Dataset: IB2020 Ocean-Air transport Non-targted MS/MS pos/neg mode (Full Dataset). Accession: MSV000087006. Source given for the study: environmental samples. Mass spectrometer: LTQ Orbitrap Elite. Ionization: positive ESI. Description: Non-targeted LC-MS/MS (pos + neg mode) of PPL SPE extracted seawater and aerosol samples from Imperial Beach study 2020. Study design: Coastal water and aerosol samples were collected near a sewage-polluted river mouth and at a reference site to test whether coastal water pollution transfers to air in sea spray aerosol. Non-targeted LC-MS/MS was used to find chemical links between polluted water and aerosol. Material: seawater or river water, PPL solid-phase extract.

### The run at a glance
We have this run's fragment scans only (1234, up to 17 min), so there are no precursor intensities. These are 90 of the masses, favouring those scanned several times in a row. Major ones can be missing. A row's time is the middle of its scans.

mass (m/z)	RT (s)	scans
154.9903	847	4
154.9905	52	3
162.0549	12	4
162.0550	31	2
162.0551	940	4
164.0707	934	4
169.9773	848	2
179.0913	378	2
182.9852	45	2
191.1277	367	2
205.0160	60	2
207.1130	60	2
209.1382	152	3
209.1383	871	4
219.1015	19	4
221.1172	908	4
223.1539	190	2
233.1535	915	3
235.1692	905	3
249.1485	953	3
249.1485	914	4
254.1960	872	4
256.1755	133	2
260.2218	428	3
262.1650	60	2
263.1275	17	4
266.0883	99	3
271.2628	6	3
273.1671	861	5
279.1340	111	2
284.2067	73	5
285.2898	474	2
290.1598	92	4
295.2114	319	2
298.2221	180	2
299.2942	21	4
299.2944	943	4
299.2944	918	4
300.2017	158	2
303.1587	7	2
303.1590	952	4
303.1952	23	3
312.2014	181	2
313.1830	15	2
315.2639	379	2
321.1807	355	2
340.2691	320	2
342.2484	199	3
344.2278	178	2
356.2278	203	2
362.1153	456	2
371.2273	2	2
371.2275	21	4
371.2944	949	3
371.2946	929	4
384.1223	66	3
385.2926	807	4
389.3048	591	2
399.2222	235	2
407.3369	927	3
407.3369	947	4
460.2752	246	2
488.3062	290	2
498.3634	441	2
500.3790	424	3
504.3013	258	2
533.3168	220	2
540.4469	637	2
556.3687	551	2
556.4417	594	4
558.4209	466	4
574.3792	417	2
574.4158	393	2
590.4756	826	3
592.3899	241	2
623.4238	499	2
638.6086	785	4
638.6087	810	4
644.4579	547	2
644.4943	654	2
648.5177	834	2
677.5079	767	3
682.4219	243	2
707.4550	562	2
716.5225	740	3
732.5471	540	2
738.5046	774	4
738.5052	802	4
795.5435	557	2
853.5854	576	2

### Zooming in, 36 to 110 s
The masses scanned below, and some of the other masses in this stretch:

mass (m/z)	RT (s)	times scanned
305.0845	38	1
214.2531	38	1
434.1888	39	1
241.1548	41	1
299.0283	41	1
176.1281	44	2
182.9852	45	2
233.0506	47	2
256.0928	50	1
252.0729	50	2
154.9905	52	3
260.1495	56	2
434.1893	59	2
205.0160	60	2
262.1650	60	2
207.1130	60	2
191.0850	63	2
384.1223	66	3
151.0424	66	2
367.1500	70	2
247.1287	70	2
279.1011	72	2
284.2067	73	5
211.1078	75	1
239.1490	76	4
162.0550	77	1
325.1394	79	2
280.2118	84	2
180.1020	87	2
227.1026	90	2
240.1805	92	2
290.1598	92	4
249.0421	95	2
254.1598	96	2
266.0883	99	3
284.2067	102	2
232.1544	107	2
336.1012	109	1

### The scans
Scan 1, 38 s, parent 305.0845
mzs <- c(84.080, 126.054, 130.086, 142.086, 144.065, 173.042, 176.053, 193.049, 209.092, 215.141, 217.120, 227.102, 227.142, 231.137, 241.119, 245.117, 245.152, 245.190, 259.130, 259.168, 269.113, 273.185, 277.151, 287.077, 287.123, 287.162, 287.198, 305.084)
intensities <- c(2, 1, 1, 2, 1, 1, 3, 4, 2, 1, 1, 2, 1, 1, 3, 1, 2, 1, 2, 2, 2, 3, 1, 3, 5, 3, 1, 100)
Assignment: Mass differences fit C5H8O4 to 173.042. Low-mass fragments fit 144.065 C6H10NO3+, 142.086 C7H12NO2+, 130.086 C6H12NO2+, 126.054 C6H8NO2+, 84.080 C5H10N+. Possible markers: 84.080 (lysine or pipecolate immonium).

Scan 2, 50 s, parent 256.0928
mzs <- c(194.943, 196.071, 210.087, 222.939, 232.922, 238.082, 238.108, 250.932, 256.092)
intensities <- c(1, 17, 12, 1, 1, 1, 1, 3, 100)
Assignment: Likely formula C10H13N3O5 ([M+H]+, ion C10H14N3O5+). Confidence 0.97.
Annotated peaks: 256.092 = C10H14N3O5+ (precursor); 210.087 = C9H12N3O3+ loss of CH2O2; 196.071 = C8H10N3O3+ loss of C2H4O2

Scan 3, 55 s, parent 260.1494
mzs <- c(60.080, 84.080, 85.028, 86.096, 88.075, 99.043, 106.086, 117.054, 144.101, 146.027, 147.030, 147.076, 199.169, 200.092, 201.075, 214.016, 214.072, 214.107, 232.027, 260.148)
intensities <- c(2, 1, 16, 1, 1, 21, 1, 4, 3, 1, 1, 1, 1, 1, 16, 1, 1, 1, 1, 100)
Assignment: Lipid: CAR 5:1;O (C12H21NO5, [M+H]+). The places of the oxygens and of any double bond are not determined.
Annotated peaks: 260.148 = C12H22NO5+ (precursor); 214.107 = C10H16NO4+ loss of C2H6O; 201.075 = C9H13O5+ loss of C3H9N; 144.101 = C7H14NO2+; 117.054 = C5H9O3+; 106.086 = C4H12NO2+; 99.043 = C5H7O2+; 88.075 = C4H10NO+; 85.028 = C4H5O2+; 60.080 = C3H10N+

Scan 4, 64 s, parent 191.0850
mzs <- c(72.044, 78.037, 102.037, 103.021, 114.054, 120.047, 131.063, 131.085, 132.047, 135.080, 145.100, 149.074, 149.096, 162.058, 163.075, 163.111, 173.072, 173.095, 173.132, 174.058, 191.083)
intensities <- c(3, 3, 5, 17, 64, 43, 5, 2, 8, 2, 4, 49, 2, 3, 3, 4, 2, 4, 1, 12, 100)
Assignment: Likely formula C7H14N2O2S ([M+H]+, ion C7H15N2O2S+). Confidence 0.89.
Candidates for C7H14N2O2S [M+H]+, with the chance of each: S-[2-(3-aminopropanoylamino)ethyl] ethanethioate, CC(=O)SCCNC(=O)CCN, p=38%; CC(=O)NCCC(=O)SCCN (in silico), p=4%; something else, p=58%
Annotated peaks: 191.083 = C7H15N2O2S+ (precursor); 174.058 = C7H12NO2S+ loss of NH3; 149.074 = C5H13N2OS+ loss of C2H2O; 132.047 = C5H10NOS+ loss of C2H5NO; 131.063 = C5H11N2S+ loss of C2H4O2; 120.047 = C4H10NOS+ loss of C3H5NO; 114.054 = C5H8NO2+ loss of C2H7NS; 103.021 = C4H7OS+ loss of C3H8N2O; 102.037 = C4H8NS+ loss of C3H7NO2; 78.037 = C2H8NS+; 72.044 = C3H6NO+

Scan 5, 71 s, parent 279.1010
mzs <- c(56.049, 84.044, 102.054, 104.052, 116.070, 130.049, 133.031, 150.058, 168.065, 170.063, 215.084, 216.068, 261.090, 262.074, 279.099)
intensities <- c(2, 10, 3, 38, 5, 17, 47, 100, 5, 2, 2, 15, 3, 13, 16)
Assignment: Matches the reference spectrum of gamma-Glutamylmethionine. Formula C10H18N2O5S, ion [M+H]+, structure CSCCC(N=C(O)CCC(N)C(=O)O)C(=O)O.
Annotated peaks: 279.099 = C10H19N2O5S+ (precursor); 262.074 = C10H16NO5S+ loss of NH3; 261.090 = C10H17N2O4S+ loss of H2O; 216.068 = C9H14NO3S+ loss of CH5NO2; 170.063 = C8H12NOS+; 168.065 = C8H10NO3+; 150.058 = C5H12NO2S+; 133.031 = C5H9O2S+; 130.049 = C5H8NO3+; 104.052 = C4H10NS+; 102.054 = C4H8NO2+; 84.044 = C4H6NO+; 56.049 = C3H6N+

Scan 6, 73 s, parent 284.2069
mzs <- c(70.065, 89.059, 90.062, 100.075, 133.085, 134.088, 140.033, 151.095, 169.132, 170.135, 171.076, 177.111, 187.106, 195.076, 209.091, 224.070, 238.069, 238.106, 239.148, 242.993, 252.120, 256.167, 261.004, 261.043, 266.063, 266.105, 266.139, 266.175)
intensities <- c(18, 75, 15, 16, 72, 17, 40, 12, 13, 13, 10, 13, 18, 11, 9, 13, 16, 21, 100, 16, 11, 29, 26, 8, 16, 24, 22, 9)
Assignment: Ion formula C12H30NO6+; adduct and structure open. A better scan would help confirm this.

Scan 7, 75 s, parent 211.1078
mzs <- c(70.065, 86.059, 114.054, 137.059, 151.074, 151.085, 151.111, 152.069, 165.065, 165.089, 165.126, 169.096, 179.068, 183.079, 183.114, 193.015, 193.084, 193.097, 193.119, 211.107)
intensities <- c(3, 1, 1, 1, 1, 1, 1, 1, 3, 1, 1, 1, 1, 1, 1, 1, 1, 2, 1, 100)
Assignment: Ion formula C10H15N2O3+; adduct and structure open. Confidence 0.97.
Candidates for C10H14N2O3 [M+H]+, with the chance of each: Cyclic-Pro-hyp, O=C1C2CC(O)CN2C(=O)C2CCCN12, p=29%; O=C1C2C(O)CCN2C(=O)C2CCCN12 (in silico), p=6%; Pelopurin A, O=C1C2CCCN2C(=O)C2(O)CCCN12, p=5%; something else, p=60%
Annotated peaks: 211.107 = C10H15N2O3+ (precursor); 193.097 = C10H13N2O2+ loss of H2O; 169.096 = C8H13N2O2+ loss of C2H2O; 165.065 = C8H9N2O2+ loss of C2H6O; 152.069 = C8H10NO2+ loss of C2H5NO; 151.085 = C8H11N2O+ loss of C2H4O2; 151.074 = C9H11O2+ loss of CH4N2O; 137.059 = C8H9O2+ loss of C2H6N2O; 114.054 = C5H8NO2+ loss of C5H7NO; 86.059 = C4H8NO+; 70.065 = C4H8N+

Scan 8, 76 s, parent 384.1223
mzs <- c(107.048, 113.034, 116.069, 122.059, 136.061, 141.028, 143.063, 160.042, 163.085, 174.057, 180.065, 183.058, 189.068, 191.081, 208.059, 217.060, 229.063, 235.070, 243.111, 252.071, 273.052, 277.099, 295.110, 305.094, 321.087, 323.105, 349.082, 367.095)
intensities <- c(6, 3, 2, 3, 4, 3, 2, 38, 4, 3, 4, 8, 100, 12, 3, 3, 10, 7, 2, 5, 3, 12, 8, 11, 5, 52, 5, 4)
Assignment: Tentatively amoxicilloic acid, CC1(C)SC(C(NC(=O)C(N)c2ccc(O)cc2)C(=O)O)NC1C(=O)O or a related isomer (C16H21N3O6S, [M+H]+). Confidence 0.52. Likely class: Carboxylic acids and derivatives.
Annotated peaks: 367.095 = C16H19N2O6S+ loss of NH3; 323.105 = C15H19N2O4S+ loss of CH3NO2; 305.094 = C15H17N2O3S+ loss of CH5NO3; 295.110 = C14H19N2O3S+ loss of C2H3NO3; 277.099 = C14H17N2O2S+; 235.070 = C11H11N2O4+; 229.063 = C9H13N2O3S+; 191.081 = C10H11N2O2+; 183.058 = C8H11N2OS+; 180.065 = C9H10NO3+; 160.042 = C6H10NO2S+; 107.048 = C7H7O+

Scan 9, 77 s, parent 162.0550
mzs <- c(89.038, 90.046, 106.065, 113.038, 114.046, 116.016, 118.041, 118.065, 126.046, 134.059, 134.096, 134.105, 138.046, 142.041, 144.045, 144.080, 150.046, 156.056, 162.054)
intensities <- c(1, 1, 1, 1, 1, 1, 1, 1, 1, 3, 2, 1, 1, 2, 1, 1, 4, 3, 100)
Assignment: Ion formula C9H8NO2+; adduct and structure open.

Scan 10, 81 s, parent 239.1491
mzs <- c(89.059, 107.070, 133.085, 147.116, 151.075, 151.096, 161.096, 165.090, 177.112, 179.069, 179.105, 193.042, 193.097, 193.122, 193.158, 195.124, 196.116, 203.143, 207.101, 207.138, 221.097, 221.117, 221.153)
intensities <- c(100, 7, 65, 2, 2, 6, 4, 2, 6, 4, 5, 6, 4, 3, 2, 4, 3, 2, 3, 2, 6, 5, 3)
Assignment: Candidate ion formulas, none certain: C10H23O6+ 0.67. The first would be C10H22O6 as [M+H]+. Assuming C10H23O6+: fragments: 177.112 C8H17O4+, 151.096 C6H15O4+, 107.070 C4H11O3+, 89.059 C4H9O2+. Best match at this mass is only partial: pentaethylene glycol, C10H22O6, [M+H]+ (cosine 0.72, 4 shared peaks).

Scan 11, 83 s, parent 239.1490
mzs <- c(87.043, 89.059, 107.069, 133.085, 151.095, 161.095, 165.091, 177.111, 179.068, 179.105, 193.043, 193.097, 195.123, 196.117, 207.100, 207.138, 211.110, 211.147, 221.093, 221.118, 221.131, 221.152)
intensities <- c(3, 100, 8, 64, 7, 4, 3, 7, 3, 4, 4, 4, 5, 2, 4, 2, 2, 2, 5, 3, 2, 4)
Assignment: Candidate ion formulas, none certain: C10H23O6+ 0.82. The first would be C10H22O6 as [M+H]+. Assuming C10H23O6+: fragments: 177.111 C8H17O4+, 151.095 C6H15O4+, 107.069 C4H11O3+, 89.059 C4H9O2+. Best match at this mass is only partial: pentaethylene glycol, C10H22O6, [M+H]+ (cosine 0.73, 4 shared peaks).

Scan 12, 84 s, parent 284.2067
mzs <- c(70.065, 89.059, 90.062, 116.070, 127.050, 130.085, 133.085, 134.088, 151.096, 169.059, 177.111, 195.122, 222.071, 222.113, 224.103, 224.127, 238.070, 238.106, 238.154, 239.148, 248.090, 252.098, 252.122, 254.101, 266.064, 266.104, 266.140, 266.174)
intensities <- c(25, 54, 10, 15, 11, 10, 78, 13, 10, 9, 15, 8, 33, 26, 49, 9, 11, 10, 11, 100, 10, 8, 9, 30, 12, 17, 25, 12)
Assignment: Ion formula C12H30NO6+; adduct and structure open. A better scan would help confirm this. Confidence 0.96.
Annotated peaks: 239.148 = C10H23O6+ loss of C2H7N; 195.122 = C8H19O5+ loss of C4H11NO; 151.096 = C6H15O4+; 89.059 = C4H9O2+

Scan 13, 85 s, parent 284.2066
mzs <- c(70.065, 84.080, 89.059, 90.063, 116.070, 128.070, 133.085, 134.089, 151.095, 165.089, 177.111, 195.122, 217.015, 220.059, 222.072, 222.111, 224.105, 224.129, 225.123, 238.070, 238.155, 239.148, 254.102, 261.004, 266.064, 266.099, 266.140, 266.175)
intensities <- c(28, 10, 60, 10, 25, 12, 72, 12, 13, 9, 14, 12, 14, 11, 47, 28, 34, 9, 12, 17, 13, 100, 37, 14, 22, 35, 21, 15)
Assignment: Best ion formula, uncertain: C12H30NO6+.

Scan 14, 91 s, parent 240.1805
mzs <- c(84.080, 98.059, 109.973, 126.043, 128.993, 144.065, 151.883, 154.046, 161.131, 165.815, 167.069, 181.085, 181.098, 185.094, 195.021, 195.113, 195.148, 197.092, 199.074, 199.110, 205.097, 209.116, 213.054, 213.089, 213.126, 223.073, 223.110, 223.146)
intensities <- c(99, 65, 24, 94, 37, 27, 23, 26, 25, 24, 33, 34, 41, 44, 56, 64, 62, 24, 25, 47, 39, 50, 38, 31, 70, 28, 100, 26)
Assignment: Ion formula C10H26NO5+; adduct and structure open. A better scan would help confirm this. Much of the strong signal is not assigned to this ion.

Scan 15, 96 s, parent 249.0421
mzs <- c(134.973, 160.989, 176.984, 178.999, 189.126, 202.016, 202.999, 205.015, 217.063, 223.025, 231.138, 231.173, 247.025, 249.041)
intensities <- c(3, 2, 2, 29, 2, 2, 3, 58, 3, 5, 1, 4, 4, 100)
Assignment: Likely iron adduct ion: FeC8H17O5+. Confidence 0.78.

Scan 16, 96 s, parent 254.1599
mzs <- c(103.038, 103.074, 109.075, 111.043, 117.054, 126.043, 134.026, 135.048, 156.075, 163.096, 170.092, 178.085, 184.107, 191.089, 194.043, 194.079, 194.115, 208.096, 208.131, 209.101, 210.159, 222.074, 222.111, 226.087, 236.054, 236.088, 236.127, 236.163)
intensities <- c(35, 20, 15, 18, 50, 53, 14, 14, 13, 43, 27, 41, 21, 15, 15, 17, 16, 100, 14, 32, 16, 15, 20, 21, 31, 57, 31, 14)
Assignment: Ion formula C10H24NO6+; adduct and structure open. A better scan would help confirm this.

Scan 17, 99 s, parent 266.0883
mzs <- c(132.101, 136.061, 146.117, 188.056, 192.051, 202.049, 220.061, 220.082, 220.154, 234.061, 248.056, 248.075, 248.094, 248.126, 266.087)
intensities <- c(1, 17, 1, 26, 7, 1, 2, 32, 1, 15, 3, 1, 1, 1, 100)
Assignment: Likely formula C10H11N5O4 ([M+H]+, ion C10H12N5O4+). Confidence 0.96.
Candidates for C10H11N5O4 [M+H]+, with the chance of each: COC(=O)CC(Nc1ncnc2nc[nH]c12)C(=O)O (in silico), p=10%; 2-(7H-purin-6-ylamino)pentanedioic acid, O=C(O)CCC(Nc1ncnc2nc[nH]c12)C(=O)O, p=4%; something else, p=86%
Annotated peaks: 266.087 = C10H12N5O4+ (precursor); 234.061 = C9H8N5O3+ loss of CH4O; 220.082 = C9H10N5O2+ loss of CH2O2; 192.051 = C7H6N5O2+ loss of C3H6O2; 188.056 = C8H6N5O+ loss of C2H6O3; 136.061 = C5H6N5+

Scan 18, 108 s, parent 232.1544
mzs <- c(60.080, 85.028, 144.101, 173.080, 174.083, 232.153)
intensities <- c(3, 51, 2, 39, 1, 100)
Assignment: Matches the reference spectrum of CAR 4:0: C11H21NO4, ion [M+H]+.
Annotated peaks: 232.153 = C11H22NO4+ (precursor); 173.080 = C8H13O4+ loss of C3H9N; 144.101 = C7H14NO2+ loss of C4H8O2; 85.028 = C4H5O2+; 60.080 = C3H10N+

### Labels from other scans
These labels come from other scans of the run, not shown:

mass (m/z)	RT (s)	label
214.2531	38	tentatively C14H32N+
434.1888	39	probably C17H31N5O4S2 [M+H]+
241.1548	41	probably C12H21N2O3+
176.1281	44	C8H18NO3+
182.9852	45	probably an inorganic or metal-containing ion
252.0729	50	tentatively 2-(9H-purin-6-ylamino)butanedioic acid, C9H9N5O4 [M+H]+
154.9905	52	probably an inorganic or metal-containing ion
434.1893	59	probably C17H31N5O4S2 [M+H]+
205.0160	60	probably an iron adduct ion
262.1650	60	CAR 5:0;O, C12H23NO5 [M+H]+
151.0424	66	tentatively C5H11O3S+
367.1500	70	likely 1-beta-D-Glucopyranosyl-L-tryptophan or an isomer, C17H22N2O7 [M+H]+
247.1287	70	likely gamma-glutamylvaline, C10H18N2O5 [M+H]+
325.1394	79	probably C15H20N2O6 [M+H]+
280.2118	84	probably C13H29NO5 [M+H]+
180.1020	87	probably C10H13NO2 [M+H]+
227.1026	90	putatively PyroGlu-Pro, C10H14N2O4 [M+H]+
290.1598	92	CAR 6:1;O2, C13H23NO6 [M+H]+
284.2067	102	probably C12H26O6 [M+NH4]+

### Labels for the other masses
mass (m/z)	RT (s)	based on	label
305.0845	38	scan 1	unknown
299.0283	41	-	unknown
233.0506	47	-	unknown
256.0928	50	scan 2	probably C10H13N3O5 [M+H]+
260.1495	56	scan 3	CAR 5:1;O, C12H21NO5 [M+H]+
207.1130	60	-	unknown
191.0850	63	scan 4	probably C7H14N2O2S [M+H]+
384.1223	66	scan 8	tentatively amoxicilloic acid or an isomer, C16H21N3O6S [M+H]+
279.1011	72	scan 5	putatively gamma-Glutamylmethionine, C10H18N2O5S [M+H]+
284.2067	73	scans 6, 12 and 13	probably C12H30NO6+
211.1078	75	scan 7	C10H15N2O3+
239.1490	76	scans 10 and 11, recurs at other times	unknown (perhaps background, or a peak's tail)
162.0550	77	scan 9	probably C9H8NO2+
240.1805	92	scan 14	probably C10H26NO5+ (the spectrum may be mixed)
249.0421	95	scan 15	probably an iron adduct ion
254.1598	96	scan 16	probably C10H24NO6+
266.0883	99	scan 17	probably C10H11N5O4 [M+H]+
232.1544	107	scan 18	putatively CAR 4:0, C11H21NO4 [M+H]+
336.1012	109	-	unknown